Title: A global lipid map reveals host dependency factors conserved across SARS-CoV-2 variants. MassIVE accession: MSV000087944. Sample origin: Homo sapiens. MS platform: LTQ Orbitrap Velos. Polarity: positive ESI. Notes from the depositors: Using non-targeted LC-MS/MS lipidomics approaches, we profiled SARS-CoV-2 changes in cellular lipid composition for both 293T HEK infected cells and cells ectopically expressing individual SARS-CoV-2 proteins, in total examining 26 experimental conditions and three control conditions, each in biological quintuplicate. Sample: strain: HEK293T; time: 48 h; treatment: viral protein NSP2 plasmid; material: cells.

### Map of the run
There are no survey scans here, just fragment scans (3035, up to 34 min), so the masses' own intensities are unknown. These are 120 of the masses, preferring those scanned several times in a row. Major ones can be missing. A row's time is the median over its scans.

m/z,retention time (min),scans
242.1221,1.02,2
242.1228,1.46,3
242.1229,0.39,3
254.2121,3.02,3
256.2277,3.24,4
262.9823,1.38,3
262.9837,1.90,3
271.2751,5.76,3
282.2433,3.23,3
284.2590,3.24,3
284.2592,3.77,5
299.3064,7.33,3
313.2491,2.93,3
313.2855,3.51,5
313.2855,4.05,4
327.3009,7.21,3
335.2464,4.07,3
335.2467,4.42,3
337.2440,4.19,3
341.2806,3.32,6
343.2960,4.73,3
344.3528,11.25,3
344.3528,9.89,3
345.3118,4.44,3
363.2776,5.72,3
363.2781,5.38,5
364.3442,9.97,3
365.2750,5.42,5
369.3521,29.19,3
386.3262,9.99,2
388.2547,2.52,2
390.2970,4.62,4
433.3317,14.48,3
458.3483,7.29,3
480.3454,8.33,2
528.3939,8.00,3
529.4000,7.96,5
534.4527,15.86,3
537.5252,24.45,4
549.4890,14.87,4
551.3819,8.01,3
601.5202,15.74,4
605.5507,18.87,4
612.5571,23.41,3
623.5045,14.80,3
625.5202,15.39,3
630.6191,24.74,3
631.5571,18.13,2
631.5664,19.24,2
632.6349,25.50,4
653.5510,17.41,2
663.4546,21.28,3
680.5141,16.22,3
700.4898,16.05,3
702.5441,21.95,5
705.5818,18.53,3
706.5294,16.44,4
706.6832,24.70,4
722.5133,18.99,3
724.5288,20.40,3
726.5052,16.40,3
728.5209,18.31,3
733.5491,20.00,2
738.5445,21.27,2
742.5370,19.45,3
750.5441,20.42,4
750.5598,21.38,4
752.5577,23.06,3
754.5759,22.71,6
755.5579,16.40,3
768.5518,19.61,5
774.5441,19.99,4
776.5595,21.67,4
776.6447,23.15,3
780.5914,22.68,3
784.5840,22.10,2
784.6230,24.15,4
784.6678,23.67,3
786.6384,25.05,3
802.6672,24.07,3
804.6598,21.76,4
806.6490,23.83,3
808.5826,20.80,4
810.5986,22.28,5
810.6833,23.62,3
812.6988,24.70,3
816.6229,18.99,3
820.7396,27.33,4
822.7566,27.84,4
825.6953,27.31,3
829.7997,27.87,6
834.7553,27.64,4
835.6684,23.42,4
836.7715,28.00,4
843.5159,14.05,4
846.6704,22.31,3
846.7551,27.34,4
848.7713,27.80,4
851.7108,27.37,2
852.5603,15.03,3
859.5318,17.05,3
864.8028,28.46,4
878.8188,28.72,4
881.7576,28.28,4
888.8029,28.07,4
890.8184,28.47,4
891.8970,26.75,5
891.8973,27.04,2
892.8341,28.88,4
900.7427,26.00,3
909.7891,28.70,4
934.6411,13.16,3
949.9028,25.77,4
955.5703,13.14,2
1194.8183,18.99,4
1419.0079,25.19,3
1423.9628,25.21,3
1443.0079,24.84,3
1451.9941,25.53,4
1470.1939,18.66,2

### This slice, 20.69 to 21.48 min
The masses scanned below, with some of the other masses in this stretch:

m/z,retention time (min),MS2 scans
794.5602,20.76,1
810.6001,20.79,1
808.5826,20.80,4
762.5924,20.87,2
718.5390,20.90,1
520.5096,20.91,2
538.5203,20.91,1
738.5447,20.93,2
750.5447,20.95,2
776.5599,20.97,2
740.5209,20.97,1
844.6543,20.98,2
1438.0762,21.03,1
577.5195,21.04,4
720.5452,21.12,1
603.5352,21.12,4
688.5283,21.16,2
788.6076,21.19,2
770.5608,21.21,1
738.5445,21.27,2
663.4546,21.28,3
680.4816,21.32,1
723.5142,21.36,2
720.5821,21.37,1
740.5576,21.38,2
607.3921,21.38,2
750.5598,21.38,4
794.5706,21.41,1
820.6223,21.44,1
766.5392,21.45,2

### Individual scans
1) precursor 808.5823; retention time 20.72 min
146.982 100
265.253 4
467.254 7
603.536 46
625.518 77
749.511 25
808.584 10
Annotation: The ion is C44H84NNaO8P+.
Annotated peaks:
808.584 precursor
749.511 C41H75NaO8P+
603.536 C39H71O4+
467.254 C23H41NaO6P+
265.253 C18H33O+
146.982 C2H5NaO4P+

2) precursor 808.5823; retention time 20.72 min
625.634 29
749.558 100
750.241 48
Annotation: The ion is C44H84NNaO8P+. This scan alone may not settle the call. Some main peaks are unassigned, so the spectrum may be mixed.

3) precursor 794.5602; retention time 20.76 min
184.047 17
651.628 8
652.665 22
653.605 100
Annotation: Tentative composition C45H79NO8P+. The selected precursor is its M+2 isotope peak.

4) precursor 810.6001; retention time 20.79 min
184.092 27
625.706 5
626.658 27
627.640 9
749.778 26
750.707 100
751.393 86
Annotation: The ion is C46H85NO8P+. This scan alone may not settle the call. Some main peaks are unassigned, so the spectrum may be mixed.

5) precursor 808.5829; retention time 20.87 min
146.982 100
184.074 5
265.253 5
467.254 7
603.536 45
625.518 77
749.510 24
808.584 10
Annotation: The ion is C44H84NNaO8P+. Likely class: Glycerophospholipids.
Annotated peaks:
808.584 precursor
749.510 C41H75NaO8P+
603.536 C39H71O4+
467.254 C23H41NaO6P+
265.253 C18H33O+
146.982 C2H5NaO4P+

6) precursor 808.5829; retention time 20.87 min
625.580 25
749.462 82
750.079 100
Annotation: Tentative composition C44H84NNaO8P+. This scan alone may not settle the call. Some main peaks are unassigned, so the spectrum may be mixed.

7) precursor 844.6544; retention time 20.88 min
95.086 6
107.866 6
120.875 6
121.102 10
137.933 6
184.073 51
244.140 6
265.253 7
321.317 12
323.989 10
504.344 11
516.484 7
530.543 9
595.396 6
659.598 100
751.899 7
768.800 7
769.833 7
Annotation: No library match. No confident formula. Fragments with one fitting formula: 121.102 C9H13+, 95.086 C7H11+.

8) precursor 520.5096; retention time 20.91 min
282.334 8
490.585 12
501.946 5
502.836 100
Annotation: The ion is C34H66NO2+. This scan alone may not settle the call. Some main peaks are unassigned, so the spectrum may be mixed.

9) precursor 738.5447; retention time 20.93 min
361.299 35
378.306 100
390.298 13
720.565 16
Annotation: The ion is C42H77NO7P+. This scan alone may not settle the call.
Annotated peaks:
361.299 C23H39NO2+•

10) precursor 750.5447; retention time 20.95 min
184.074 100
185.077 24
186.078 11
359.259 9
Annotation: Tentative composition C43H77NO7P+. Likely class: Glycerophospholipids.
Annotated peaks:
359.259 C23H35O3+
184.074 C5H15NO4P+

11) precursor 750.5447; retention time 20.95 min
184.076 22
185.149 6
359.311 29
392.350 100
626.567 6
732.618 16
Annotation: Tentative composition C43H77NO7P+. This scan alone may not settle the call.

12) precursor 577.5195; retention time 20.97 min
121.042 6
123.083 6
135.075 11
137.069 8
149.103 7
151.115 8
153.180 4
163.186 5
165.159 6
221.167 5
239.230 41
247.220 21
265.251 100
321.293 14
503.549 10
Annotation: Tentative composition C37H69O4+. This scan alone may not settle the call.

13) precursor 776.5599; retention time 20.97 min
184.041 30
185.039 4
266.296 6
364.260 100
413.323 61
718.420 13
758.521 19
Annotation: Tentative composition C45H79NO7P+. This scan alone may not settle the call.

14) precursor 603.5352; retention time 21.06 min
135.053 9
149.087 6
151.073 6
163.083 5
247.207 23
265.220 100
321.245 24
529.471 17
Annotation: The ion is C39H71O4+. This scan alone may not settle the call. Some main peaks are unassigned, so the spectrum may be mixed.

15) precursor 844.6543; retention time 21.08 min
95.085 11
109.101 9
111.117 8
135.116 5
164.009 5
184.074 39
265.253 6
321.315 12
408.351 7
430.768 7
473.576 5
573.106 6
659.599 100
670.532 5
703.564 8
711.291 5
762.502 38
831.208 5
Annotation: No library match. No confident formula. Fragments with one fitting formula: 111.117 C8H15+, 109.101 C8H13+, 95.085 C7H11+.

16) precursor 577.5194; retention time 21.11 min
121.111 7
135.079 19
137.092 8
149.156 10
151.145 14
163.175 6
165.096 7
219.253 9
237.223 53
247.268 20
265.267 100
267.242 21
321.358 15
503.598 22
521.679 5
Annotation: The ion is C37H69O4+. This scan alone may not settle the call. Some main peaks are unassigned, so the spectrum may be mixed.

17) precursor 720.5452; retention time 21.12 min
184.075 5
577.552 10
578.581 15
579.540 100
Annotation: Tentative composition C39H77NO8P+. The selected precursor is its M+2 isotope peak.

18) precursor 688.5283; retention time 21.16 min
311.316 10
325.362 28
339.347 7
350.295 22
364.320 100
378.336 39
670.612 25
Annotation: The ion is C38H75NO7P+. This scan alone may not settle the call.

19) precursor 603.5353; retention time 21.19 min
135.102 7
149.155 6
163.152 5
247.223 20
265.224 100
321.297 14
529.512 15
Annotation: Tentative composition C39H71O4+. Some main peaks are unassigned, so the spectrum may be mixed.

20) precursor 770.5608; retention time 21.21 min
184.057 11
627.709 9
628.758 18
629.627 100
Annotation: Tentative composition C43H79NO8P+. The selected precursor is its M+2 isotope peak.

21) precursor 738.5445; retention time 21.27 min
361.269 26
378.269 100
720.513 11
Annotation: Tentative composition C42H77NO7P+.

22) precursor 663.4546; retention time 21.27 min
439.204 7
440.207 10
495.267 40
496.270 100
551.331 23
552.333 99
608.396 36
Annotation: Likely Tris(2,4-di-tert-butylphenyl)phosphate, CC(C)(C)c1ccc(OP(=O)(Oc2ccc(C(C)(C)C)cc2C(C)(C)C)Oc2ccc(C(C)(C)C)cc2C(C)(C)C)c(C(C)(C)C)c1 (C42H63O4P, [M+H]+).

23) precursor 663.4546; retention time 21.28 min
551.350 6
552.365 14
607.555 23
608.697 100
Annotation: The ion is C42H64O4P+. This scan alone may not settle the call. Some main peaks are unassigned, so the spectrum may be mixed.

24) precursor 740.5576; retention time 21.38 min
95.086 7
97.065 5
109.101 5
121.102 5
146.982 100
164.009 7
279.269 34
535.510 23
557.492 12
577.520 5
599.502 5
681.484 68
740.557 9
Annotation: C40H80NNaO7P+; most likely C40H80NO7P as [M+Na]+. No structure assigned.
Annotated peaks:
740.557 precursor
681.484 C37H71NaO7P+
577.520 C37H69O4+
557.492 C35H66NaO3+
535.510 C35H67O3+
279.269 C19H35O+
164.009 C2H8NNaO4P+
146.982 C2H5NaO4P+
121.102 C9H13+
109.101 C8H13+
97.065 C6H9O+
95.086 C7H11+

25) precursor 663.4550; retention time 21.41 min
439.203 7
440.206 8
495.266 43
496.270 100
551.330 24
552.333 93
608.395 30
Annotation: Likely Tris(2,4-di-tert-butylphenyl)phosphate, CC(C)(C)c1ccc(OP(=O)(Oc2ccc(C(C)(C)C)cc2C(C)(C)C)Oc2ccc(C(C)(C)C)cc2C(C)(C)C)c(C(C)(C)C)c1 (C42H63O4P, [M+H]+).

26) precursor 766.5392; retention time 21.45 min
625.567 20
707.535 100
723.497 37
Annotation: Tentative composition C43H77NO8P+.

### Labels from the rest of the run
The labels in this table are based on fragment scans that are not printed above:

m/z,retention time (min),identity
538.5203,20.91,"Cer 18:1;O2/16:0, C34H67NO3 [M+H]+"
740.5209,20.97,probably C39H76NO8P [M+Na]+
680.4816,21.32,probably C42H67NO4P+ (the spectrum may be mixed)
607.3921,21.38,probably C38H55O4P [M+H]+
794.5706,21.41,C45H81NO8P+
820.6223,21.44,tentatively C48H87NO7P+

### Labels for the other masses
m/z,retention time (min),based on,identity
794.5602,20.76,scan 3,perhaps an isotope peak of C45H79NO8P+
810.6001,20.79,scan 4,probably C46H85NO8P+ (the spectrum may be mixed)
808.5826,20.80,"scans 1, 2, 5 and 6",C44H84NNaO8P+
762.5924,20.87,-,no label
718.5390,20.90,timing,probably [M+H]+ of the molecule that gives 740.5209 (C39H76NO8P)
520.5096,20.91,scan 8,probably C34H66NO2+ (the spectrum may be mixed)
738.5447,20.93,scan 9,probably C42H77NO7P+
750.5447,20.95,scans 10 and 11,tentatively C43H77NO7P+
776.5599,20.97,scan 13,tentatively C45H79NO7P+
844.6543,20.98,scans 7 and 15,no label
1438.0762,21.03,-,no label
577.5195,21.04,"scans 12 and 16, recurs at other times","tentatively C37H69O4+ (perhaps background, or a peak's tail)"
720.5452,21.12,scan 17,perhaps an isotope peak of C39H77NO8P+
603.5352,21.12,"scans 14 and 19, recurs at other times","probably C39H71O4+ (the spectrum may be mixed) (perhaps background, or a peak's tail)"
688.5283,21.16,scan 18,probably C38H75NO7P+
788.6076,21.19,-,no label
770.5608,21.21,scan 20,perhaps an isotope peak of C43H79NO8P+
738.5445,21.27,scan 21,tentatively C42H77NO7P+
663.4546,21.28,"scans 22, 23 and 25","likely Tris(2,4-di-tert-butylphenyl)phosphate, C42H63O4P [M+H]+, usually a lab contaminant"
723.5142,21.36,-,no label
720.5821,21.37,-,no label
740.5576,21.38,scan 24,probably C40H80NO7P [M+Na]+
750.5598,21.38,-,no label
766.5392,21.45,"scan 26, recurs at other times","tentatively C43H77NO8P+ (perhaps background, or a peak's tail)"

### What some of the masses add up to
- At 20.97 min, 2 masses probably come from one molecule, C39H76NO8P: 740.5209 [M+Na]+ and 718.5390 [M+H]+.